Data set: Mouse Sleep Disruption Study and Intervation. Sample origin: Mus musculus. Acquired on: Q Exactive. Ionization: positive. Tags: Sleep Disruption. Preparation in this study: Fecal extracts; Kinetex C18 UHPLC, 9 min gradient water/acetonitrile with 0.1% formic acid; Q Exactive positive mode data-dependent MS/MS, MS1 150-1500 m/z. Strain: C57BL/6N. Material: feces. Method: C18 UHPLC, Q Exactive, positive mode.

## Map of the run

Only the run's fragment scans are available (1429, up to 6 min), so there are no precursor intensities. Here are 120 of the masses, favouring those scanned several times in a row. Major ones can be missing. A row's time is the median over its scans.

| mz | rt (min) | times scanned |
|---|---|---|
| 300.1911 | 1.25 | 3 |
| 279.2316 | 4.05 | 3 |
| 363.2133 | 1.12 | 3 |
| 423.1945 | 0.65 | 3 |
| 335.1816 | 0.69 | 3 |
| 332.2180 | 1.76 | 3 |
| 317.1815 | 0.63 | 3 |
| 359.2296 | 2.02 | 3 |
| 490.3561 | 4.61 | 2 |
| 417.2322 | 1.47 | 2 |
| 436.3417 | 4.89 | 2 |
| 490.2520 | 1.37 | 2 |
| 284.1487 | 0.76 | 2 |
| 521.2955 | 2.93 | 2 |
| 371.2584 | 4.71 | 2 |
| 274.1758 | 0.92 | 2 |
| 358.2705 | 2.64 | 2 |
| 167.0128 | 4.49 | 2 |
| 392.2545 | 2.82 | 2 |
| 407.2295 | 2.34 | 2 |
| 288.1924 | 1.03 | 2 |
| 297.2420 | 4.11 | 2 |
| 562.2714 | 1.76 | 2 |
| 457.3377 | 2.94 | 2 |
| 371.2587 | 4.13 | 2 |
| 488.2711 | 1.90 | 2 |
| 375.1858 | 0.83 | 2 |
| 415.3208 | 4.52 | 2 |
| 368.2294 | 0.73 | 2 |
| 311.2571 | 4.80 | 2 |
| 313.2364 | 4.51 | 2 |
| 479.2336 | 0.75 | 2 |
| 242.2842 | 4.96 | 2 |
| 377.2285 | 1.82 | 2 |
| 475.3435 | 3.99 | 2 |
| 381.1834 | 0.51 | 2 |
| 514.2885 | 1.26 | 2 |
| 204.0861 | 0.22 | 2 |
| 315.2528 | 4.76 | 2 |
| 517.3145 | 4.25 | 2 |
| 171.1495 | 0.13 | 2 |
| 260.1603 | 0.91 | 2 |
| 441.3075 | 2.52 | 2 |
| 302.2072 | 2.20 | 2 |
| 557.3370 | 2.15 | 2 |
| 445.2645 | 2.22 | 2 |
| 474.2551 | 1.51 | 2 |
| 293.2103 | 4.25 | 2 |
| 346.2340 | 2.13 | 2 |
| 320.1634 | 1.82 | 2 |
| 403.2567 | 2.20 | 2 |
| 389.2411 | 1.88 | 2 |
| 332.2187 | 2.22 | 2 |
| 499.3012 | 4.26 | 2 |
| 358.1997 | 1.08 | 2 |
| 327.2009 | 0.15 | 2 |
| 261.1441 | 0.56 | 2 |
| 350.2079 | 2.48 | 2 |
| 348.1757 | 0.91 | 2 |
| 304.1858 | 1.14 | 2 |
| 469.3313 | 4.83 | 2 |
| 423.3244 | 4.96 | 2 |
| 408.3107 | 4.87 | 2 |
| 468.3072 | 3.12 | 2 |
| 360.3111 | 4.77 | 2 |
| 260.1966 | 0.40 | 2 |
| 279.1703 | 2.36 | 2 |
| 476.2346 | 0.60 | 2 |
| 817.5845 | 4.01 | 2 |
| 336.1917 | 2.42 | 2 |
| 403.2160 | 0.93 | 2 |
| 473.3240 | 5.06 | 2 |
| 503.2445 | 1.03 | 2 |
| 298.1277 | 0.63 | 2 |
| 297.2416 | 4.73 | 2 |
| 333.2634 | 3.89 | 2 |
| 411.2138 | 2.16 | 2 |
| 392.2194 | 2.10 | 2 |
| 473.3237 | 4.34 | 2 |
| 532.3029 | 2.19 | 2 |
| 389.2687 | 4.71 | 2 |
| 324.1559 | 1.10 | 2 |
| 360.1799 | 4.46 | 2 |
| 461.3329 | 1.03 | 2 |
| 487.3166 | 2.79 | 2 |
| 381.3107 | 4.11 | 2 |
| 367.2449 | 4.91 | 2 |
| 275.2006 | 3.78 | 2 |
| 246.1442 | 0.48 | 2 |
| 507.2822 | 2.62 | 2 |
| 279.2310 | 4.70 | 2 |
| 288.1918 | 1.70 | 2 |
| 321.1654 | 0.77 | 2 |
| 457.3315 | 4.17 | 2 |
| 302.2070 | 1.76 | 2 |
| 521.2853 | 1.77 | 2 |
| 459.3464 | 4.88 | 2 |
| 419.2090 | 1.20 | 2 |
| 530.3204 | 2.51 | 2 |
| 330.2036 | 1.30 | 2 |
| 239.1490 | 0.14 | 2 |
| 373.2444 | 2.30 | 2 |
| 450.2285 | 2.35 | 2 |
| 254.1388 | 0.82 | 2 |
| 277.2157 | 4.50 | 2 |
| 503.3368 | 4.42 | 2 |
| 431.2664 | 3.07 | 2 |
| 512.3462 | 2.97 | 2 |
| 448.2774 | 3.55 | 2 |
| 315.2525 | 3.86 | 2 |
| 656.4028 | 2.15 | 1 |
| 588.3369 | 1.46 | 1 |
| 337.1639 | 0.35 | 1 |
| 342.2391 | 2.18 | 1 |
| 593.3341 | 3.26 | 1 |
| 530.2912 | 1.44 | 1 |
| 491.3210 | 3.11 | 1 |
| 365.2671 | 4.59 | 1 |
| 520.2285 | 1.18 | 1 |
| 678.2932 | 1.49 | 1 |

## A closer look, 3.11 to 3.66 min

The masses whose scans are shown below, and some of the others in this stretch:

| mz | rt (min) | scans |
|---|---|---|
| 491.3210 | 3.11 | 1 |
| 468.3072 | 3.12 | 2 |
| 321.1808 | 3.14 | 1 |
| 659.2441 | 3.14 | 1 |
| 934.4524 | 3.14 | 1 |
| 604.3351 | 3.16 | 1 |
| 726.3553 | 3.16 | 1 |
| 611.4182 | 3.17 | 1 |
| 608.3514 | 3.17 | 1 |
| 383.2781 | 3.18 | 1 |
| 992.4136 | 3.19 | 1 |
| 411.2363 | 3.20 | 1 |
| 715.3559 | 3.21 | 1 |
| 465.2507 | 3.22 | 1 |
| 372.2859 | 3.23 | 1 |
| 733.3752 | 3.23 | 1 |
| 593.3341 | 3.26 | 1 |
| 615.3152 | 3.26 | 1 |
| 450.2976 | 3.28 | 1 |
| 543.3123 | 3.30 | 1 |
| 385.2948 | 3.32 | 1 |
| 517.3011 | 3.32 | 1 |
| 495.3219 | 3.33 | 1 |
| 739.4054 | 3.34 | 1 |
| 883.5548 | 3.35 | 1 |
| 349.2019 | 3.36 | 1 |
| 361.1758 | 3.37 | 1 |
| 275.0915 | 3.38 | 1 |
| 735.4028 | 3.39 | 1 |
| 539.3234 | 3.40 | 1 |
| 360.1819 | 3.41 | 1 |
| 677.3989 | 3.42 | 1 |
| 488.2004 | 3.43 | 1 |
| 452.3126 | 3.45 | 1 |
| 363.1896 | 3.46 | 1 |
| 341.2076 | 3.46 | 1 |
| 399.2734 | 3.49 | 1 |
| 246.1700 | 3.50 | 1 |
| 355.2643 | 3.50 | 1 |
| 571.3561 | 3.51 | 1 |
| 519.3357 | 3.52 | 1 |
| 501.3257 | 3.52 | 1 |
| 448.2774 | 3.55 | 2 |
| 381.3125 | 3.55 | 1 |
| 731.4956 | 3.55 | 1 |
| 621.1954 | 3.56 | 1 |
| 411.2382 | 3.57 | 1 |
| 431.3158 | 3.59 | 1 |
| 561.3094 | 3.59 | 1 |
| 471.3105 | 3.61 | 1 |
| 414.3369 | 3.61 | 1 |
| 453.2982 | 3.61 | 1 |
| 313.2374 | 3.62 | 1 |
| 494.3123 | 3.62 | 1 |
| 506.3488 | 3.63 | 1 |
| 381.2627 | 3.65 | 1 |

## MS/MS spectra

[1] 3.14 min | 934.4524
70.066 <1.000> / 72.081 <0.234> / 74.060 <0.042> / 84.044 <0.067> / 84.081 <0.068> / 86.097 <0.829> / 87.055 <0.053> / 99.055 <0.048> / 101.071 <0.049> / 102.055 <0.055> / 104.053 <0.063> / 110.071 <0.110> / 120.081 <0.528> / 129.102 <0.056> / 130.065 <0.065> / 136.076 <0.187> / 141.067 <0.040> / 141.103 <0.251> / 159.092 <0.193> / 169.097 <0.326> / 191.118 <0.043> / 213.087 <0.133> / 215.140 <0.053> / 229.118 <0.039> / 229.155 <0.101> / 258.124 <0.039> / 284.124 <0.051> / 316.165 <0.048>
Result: Fragments with one fitting formula: 159.092 C10H11N2+, 141.103 C7H13N2O+, 130.065 C9H8N+, 102.055 C4H8NO2+, 87.055 C3H7N2O+, 86.097 C5H12N+, 84.081 C5H10N+, 84.044 C4H6NO+, 72.081 C4H10N+, 70.066 C4H8N+.

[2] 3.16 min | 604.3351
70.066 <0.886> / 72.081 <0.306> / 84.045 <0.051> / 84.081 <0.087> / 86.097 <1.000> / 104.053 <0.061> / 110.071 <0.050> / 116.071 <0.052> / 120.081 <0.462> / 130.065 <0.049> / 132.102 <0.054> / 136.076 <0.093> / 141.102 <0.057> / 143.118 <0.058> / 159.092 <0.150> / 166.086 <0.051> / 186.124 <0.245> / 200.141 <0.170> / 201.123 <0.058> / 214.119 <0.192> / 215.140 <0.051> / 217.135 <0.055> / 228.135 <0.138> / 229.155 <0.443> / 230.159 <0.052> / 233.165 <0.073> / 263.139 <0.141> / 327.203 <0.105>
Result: C30H46N5O8+; most likely C30H45N5O8 as [M+H]+. No structure assigned. Class: Polypeptides. This scan alone may not settle the call.
Fragment ions: 263.139 = C14H19N2O3+ | 233.165 = C14H21N2O+ | 229.155 = C11H21N2O3+ | 228.135 = C10H18N3O3+ | 217.135 = C13H17N2O+ | 215.140 = C10H19N2O3+ | 214.119 = C9H16N3O3+ | 201.123 = C9H17N2O3+ | 186.124 = C8H16N3O2+ | 166.086 = C9H12NO2+ | 159.092 = C10H11N2+ | 143.118 = C7H15N2O+ | 141.102 = C7H13N2O+ | 136.076 = C8H10NO+ | 132.102 = C6H14NO2+ | 130.065 = C9H8N+ | 116.071 = C5H10NO2+ | 110.071 = C5H8N3+ | 86.097 = C5H12N+ | 84.081 = C5H10N+ | 84.045 = C4H6NO+ | 72.081 = C4H10N+ | 70.066 = C4H8N+

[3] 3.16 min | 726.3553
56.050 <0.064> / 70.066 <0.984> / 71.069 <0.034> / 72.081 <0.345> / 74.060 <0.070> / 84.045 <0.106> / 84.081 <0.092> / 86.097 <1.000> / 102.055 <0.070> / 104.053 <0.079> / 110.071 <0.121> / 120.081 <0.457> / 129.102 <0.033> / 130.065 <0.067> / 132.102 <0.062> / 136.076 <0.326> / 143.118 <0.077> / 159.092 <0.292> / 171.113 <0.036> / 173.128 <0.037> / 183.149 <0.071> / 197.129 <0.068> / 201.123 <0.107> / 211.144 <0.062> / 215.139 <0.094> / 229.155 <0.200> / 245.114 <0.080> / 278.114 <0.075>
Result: Fragments with one fitting formula: 159.092 C10H11N2+, 143.118 C7H15N2O+, 130.065 C9H8N+, 102.055 C4H8NO2+, 86.097 C5H12N+, 84.081 C5H10N+, 84.045 C4H6NO+, 74.060 C3H8NO+, 72.081 C4H10N+, 70.066 C4H8N+, 56.050 C3H6N+.

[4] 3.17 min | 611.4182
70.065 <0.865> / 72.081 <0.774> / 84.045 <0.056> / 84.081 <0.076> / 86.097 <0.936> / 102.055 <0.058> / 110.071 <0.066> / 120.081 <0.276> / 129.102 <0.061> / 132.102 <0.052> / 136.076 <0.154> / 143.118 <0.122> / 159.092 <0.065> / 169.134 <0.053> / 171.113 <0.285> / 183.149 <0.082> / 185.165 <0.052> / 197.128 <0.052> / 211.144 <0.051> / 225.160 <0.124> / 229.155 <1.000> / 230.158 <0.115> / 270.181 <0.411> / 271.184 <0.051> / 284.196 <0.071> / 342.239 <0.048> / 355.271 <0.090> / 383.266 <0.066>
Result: Fragments with one fitting formula: 159.092 C10H11N2+, 110.071 C5H8N3+, 102.055 C4H8NO2+, 86.097 C5H12N+, 84.081 C5H10N+, 84.045 C4H6NO+, 72.081 C4H10N+, 70.065 C4H8N+.

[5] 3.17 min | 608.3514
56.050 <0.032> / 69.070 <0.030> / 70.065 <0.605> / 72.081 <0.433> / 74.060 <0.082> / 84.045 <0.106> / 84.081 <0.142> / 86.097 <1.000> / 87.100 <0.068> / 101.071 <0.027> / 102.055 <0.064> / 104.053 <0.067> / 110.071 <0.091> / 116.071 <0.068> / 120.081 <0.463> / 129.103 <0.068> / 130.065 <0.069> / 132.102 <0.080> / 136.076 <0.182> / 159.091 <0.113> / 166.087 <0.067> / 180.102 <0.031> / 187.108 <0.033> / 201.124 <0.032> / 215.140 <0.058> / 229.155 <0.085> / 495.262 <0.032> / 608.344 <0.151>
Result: Fragments with one fitting formula: 159.091 C10H11N2+, 130.065 C9H8N+, 116.071 C5H10NO2+, 102.055 C4H8NO2+, 86.097 C5H12N+, 84.081 C5H10N+, 84.045 C4H6NO+, 74.060 C3H8NO+, 72.081 C4H10N+, 70.065 C4H8N+.

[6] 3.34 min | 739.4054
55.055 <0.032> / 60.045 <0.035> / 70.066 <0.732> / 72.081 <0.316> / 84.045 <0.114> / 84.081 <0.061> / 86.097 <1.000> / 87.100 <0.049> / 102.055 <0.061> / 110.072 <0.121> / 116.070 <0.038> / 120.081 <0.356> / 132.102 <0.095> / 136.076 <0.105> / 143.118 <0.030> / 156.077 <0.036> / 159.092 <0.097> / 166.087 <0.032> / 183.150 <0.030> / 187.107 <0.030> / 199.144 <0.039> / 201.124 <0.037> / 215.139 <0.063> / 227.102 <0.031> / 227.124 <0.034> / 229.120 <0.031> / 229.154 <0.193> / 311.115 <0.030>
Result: Fragments with one fitting formula: 102.055 C4H8NO2+, 86.097 C5H12N+, 84.081 C5H10N+, 84.045 C4H6NO+, 72.081 C4H10N+, 70.066 C4H8N+.

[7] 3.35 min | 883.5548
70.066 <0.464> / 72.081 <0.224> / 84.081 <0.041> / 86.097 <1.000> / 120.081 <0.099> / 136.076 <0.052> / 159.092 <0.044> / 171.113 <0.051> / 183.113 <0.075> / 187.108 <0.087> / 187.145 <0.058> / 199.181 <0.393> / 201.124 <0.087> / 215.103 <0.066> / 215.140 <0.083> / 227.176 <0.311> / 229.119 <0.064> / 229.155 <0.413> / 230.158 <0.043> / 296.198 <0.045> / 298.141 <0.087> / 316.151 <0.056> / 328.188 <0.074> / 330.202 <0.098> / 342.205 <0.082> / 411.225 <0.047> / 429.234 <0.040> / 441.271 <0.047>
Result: Fragments with one fitting formula: 86.097 C5H12N+, 72.081 C4H10N+, 70.066 C4H8N+.

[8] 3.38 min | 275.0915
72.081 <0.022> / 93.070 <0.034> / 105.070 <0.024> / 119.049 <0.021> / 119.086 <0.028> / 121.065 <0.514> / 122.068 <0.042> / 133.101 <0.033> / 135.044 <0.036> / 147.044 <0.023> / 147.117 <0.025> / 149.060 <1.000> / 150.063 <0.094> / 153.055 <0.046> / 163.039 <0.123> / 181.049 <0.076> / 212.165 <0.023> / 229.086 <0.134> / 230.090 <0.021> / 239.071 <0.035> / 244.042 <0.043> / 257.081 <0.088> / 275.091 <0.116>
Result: C15H15O5+; most likely C15H14O5 as [M+H]+. No structure assigned. Class: Stilbenes.
Fragment ions: 275.091 = C15H15O5+ precursor | 257.081 = C15H13O4+ (loss of H2O) | 229.086 = C14H13O3+ (loss of CH2O2) | 181.049 = C9H9O4+ (loss of C6H6O) | 163.039 = C9H7O3+ | 153.055 = C8H9O3+ | 149.060 = C9H9O2+ | 121.065 = C8H9O+
Chance of each structure for C15H14O5 [M+H]+: 6'-Hydroxy-O-desmethylangolensin, CC(C(=O)c1c(O)cc(O)cc1O)c1ccc(O)cc1: 27% | 3'-Hydroxy-O-desmethylangolensin, CC(C(=O)c1ccc(O)c(O)c1O)c1ccc(O)cc1: 17% | 5'-Hydroxy-O-desmethylangolensin, CC(C(=O)c1cc(O)c(O)cc1O)c1ccc(O)cc1: 14% | 2,5-dihydroxy-4-[1-(4-hydroxyphenyl)ethyl]benzoic acid, CC(c1ccc(O)cc1)c1cc(O)c(C(=O)O)cc1O: 4% | none of these: 38%

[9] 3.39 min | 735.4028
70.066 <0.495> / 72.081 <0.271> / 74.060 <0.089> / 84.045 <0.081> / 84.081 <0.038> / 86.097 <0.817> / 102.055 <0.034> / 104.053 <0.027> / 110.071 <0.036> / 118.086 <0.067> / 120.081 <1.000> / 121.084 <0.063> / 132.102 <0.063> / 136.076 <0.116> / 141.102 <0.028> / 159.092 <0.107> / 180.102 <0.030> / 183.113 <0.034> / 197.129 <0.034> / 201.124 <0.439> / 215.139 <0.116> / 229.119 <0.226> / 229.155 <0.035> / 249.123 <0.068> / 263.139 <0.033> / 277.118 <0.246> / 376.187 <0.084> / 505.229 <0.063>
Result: Fragments with one fitting formula: 159.092 C10H11N2+, 118.086 C5H12NO2+, 86.097 C5H12N+, 84.045 C4H6NO+, 74.060 C3H8NO+, 72.081 C4H10N+, 70.066 C4H8N+.

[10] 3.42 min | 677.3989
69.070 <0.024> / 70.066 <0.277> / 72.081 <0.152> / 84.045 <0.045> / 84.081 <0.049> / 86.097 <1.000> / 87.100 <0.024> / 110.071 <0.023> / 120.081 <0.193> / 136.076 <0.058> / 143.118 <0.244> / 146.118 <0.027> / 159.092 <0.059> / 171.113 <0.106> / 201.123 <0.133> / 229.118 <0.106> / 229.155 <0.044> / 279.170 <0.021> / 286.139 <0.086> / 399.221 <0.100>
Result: Fragments with one fitting formula: 159.092 C10H11N2+, 143.118 C7H15N2O+, 86.097 C5H12N+, 72.081 C4H10N+, 70.066 C4H8N+.

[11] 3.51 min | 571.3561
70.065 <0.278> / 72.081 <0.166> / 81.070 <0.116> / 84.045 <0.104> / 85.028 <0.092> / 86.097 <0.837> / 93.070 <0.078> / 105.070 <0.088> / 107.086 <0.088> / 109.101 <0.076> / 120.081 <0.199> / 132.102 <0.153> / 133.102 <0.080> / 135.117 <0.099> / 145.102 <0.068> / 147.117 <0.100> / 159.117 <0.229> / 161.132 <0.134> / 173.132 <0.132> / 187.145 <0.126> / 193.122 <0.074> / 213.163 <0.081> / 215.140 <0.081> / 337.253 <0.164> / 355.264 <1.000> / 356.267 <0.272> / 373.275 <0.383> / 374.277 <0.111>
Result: Fragments with one fitting formula: 161.132 C12H17+, 159.117 C12H15+, 147.117 C11H15+, 145.102 C11H13+, 135.117 C10H15+, 133.102 C10H13+, 109.101 C8H13+, 107.086 C8H11+, 105.070 C8H9+, 93.070 C7H9+, 86.097 C5H12N+, 85.028 C4H5O2+, 84.045 C4H6NO+, 81.070 C6H9+, 72.081 C4H10N+, 70.065 C4H8N+.

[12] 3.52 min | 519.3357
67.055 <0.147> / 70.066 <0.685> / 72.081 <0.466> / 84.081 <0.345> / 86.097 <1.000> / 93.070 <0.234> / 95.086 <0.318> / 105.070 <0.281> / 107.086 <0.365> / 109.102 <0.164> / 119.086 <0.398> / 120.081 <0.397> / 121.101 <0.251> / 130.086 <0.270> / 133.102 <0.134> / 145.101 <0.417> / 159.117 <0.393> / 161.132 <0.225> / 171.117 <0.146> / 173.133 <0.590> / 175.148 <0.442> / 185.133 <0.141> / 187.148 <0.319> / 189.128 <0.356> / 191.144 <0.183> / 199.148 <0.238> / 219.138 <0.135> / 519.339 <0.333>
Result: Fragments with one fitting formula: 173.133 C13H17+, 171.117 C13H15+, 161.132 C12H17+, 159.117 C12H15+, 145.101 C11H13+, 133.102 C10H13+, 130.086 C6H12NO2+, 121.101 C9H13+, 119.086 C9H11+, 109.102 C8H13+, 107.086 C8H11+, 105.070 C8H9+, 95.086 C7H11+, 93.070 C7H9+, 86.097 C5H12N+, 84.081 C5H10N+, 72.081 C4H10N+, 70.066 C4H8N+, 67.055 C5H7+.

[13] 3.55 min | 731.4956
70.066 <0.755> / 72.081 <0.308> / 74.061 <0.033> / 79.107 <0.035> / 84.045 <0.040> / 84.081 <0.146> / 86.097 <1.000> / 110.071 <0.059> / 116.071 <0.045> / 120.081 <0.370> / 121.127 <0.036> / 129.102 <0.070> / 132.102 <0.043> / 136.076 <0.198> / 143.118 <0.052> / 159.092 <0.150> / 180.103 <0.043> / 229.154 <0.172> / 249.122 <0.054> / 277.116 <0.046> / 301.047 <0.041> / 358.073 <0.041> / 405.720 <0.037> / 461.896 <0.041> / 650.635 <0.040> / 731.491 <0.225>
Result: Fragments with one fitting formula: 159.092 C10H11N2+, 143.118 C7H15N2O+, 110.071 C5H8N3+, 86.097 C5H12N+, 84.081 C5H10N+, 72.081 C4H10N+, 70.066 C4H8N+.

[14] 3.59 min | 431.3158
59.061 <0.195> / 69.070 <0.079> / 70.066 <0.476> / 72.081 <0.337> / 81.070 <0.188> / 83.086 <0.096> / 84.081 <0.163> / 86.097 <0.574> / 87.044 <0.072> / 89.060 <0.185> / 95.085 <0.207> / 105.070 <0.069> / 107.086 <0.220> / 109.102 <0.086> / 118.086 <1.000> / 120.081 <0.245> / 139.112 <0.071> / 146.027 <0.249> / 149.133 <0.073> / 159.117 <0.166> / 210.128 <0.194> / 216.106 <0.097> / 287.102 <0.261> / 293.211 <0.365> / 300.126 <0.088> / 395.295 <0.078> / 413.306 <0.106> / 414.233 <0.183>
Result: Losses from the precursor: H2O to 413.306. Fragments with one fitting formula: 159.117 C12H15+, 149.133 C11H17+, 118.086 C5H12NO2+, 109.102 C8H13+, 107.086 C8H11+, 105.070 C8H9+, 95.085 C7H11+, 89.060 C4H9O2+, 87.044 C4H7O2+, 86.097 C5H12N+, 84.081 C5H10N+, 83.086 C6H11+, 81.070 C6H9+, 72.081 C4H10N+, 70.066 C4H8N+, 69.070 C5H9+, 59.061 C2H7N2+.

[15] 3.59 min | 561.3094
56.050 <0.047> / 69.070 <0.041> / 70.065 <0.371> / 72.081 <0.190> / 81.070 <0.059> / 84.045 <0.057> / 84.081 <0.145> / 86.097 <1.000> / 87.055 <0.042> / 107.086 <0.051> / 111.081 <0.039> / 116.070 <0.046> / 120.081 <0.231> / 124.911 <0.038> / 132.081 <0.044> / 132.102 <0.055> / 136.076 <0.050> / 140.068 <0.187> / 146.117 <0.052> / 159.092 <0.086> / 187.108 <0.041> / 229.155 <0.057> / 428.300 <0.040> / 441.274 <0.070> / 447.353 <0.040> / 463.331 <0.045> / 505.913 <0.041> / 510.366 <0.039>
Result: Fragments with one fitting formula: 159.092 C10H11N2+, 107.086 C8H11+, 86.097 C5H12N+, 84.081 C5H10N+, 84.045 C4H6NO+, 81.070 C6H9+, 72.081 C4H10N+, 70.065 C4H8N+.

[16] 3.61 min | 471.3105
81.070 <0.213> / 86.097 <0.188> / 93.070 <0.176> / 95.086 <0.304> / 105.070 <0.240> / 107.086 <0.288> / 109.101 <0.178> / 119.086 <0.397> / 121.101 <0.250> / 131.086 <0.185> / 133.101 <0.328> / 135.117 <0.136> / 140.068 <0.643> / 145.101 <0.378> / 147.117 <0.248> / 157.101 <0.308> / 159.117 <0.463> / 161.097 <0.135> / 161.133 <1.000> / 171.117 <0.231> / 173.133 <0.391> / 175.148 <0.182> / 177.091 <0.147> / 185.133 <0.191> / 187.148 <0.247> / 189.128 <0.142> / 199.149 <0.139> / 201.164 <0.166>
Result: Fragments with one fitting formula: 173.133 C13H17+, 171.117 C13H15+, 161.133 C12H17+, 159.117 C12H15+, 157.101 C12H13+, 147.117 C11H15+, 145.101 C11H13+, 135.117 C10H15+, 133.101 C10H13+, 131.086 C10H11+, 121.101 C9H13+, 119.086 C9H11+, 109.101 C8H13+, 107.086 C8H11+, 105.070 C8H9+, 95.086 C7H11+, 93.070 C7H9+, 86.097 C5H12N+, 81.070 C6H9+.

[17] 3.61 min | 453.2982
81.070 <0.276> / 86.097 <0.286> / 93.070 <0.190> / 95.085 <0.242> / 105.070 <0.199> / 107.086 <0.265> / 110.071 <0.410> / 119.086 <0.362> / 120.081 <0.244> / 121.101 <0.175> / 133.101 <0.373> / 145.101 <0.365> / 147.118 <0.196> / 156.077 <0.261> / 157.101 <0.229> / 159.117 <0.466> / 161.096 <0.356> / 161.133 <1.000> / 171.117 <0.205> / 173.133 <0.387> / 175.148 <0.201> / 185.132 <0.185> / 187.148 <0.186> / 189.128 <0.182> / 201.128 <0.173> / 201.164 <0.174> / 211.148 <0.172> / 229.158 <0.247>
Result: Fragments with one fitting formula: 173.133 C13H17+, 171.117 C13H15+, 161.133 C12H17+, 159.117 C12H15+, 157.101 C12H13+, 147.118 C11H15+, 145.101 C11H13+, 133.101 C10H13+, 121.101 C9H13+, 119.086 C9H11+, 107.086 C8H11+, 105.070 C8H9+, 95.085 C7H11+, 93.070 C7H9+, 86.097 C5H12N+, 81.070 C6H9+.

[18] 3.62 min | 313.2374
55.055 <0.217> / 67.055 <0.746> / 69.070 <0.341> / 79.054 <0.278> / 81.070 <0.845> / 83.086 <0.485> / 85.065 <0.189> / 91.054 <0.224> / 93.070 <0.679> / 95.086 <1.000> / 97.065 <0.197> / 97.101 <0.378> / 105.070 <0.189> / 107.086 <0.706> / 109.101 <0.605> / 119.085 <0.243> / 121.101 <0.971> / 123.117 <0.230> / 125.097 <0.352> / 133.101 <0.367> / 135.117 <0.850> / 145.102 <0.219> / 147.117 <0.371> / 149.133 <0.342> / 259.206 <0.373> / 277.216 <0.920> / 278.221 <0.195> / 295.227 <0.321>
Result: Tentatively the lipid FA 18:1;O3 (C18H34O5, [M+H-H2O]+).
Fragment ions: 295.227 = C18H31O3+ (loss of H2O) | 277.216 = C18H29O2+ (loss of 2 H2O) | 259.206 = C18H27O+ (loss of 3 H2O) | 149.133 = C11H17+ | 147.117 = C11H15+ | 145.102 = C11H13+ | 135.117 = C10H15+ | 133.101 = C10H13+ | 125.097 = C8H13O+ | 123.117 = C9H15+ | 121.101 = C9H13+ | 119.085 = C9H11+ | 109.101 = C8H13+ | 107.086 = C8H11+ | 105.070 = C8H9+ | 97.101 = C7H13+ | 97.065 = C6H9O+ | 95.086 = C7H11+ | 93.070 = C7H9+ | 91.054 = C7H7+ | 85.065 = C5H9O+ | 83.086 = C6H11+ | 81.070 = C6H9+ | 79.054 = C6H7+ | 69.070 = C5H9+ | 67.055 = C5H7+ | 55.055 = C4H7+

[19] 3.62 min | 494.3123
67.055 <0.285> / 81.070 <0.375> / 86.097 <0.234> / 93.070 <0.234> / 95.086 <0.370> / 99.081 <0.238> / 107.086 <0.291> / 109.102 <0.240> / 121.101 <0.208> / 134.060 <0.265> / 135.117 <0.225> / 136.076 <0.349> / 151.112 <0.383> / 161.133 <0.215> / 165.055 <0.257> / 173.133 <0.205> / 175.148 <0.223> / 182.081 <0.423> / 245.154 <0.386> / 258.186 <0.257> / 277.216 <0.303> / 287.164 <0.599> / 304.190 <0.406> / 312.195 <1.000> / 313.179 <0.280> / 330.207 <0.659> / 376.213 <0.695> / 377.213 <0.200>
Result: C27H44NO7+; most likely C27H43NO7 as [M+H]+. No structure assigned.
Fragment ions: 376.213 = C21H30NO5+ | 330.207 = C20H28NO3+ | 304.190 = C18H26NO3+ | 287.164 = C18H23O3+ | 277.216 = C18H29O2+ | 258.186 = C17H24NO+ | 245.154 = C16H21O2+ | 182.081 = C9H12NO3+ | 175.148 = C13H19+ | 173.133 = C13H17+ | 165.055 = C9H9O3+ | 161.133 = C12H17+ | 151.112 = C10H15O+ | 136.076 = C8H10NO+ | 135.117 = C10H15+ | 134.060 = C8H8NO+ | 121.101 = C9H13+ | 109.102 = C8H13+ | 107.086 = C8H11+ | 99.081 = C6H11O+ | 95.086 = C7H11+ | 93.070 = C7H9+ | 86.097 = C5H12N+ | 81.070 = C6H9+ | 67.055 = C5H7+

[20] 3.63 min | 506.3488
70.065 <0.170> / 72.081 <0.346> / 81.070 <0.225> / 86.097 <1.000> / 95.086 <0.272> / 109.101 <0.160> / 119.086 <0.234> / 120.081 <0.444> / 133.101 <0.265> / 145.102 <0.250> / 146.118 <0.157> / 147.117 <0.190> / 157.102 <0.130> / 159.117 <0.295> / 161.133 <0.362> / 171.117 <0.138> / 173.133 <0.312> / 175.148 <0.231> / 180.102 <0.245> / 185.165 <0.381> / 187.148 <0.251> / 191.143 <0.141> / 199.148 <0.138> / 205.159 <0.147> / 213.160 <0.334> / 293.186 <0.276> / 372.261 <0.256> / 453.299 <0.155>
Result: Ion formula C29H48NO6+; adduct and structure open. This scan alone may not settle the call.
Fragment ions: 453.299 = C29H41O4+ (loss of 2 H2O + NH3) | 205.159 = C14H21O+ | 199.148 = C15H19+ | 191.143 = C13H19O+ | 187.148 = C14H19+ | 180.102 = C10H14NO2+ | 175.148 = C13H19+ | 173.133 = C13H17+ | 171.117 = C13H15+ | 161.133 = C12H17+ | 159.117 = C12H15+ | 157.102 = C12H13+ | 147.117 = C11H15+ | 145.102 = C11H13+ | 133.101 = C10H13+ | 119.086 = C9H11+ | 109.101 = C8H13+ | 95.086 = C7H11+ | 81.070 = C6H9+

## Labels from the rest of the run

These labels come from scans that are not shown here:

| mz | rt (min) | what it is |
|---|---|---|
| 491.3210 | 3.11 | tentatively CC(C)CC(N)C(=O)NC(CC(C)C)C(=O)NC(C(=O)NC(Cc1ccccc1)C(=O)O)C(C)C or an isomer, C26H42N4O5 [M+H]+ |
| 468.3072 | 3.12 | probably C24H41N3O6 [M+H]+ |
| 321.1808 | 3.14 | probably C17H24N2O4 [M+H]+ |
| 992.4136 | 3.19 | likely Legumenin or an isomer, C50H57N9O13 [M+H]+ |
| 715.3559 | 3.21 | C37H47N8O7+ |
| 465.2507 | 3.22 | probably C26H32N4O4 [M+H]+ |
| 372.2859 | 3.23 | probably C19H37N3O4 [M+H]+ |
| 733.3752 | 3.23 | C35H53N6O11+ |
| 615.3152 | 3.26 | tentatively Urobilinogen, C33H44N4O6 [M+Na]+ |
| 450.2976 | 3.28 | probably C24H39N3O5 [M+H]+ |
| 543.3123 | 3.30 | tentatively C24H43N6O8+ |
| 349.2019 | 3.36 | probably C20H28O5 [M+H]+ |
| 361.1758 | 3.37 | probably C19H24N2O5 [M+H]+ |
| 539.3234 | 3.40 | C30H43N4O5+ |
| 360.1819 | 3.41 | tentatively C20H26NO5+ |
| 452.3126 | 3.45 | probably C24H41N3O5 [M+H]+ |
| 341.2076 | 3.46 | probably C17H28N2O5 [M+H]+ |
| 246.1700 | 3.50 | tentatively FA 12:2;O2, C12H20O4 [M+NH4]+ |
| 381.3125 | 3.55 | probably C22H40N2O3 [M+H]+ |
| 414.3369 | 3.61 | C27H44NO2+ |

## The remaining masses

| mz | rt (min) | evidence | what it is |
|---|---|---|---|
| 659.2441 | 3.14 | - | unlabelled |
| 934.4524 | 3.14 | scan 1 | unlabelled |
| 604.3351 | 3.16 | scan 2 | probably C30H45N5O8 [M+H]+ |
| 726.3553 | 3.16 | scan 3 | unlabelled |
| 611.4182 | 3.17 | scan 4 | unlabelled |
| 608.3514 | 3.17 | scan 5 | unlabelled |
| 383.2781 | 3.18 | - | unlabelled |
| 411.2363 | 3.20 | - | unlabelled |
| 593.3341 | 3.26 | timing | probably [M+H]+ of the molecule that gives 615.3152 (tentatively Urobilinogen) |
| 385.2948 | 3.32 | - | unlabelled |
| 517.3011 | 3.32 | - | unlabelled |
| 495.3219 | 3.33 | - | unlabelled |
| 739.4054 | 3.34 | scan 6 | unlabelled |
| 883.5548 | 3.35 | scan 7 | unlabelled |
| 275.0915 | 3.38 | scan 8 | probably C15H14O5 [M+H]+ |
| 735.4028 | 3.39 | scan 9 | unlabelled |
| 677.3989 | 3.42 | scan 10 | unlabelled |
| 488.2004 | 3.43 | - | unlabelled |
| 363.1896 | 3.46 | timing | probably [M+Na]+ of the molecule that gives 341.2076 (C17H28N2O5) |
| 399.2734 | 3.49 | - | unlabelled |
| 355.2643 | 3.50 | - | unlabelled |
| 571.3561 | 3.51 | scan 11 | unlabelled |
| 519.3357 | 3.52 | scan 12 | unlabelled |
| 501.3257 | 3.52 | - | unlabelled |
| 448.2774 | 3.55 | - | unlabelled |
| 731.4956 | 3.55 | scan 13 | unlabelled |
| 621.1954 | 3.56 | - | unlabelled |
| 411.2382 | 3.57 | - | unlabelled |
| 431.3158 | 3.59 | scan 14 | unlabelled |
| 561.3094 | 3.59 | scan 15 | unlabelled |
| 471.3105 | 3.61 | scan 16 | unlabelled |
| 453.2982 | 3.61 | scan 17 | unlabelled |
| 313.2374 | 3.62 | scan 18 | tentatively FA 18:1;O3, C18H34O5 [M+H-H2O]+ |
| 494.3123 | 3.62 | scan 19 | probably C27H43NO7 [M+H]+ |
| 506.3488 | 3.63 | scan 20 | probably C29H48NO6+ |
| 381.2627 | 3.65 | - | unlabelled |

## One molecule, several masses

- At 3.26 min, 2 masses probably come from one molecule, tentatively Urobilinogen (C33H44N4O6): 615.3152 [M+Na]+ and 593.3341 [M+H]+.
- At 3.46 min, 2 masses probably come from one molecule, C17H28N2O5: 341.2076 [M+H]+ and 363.1896 [M+Na]+.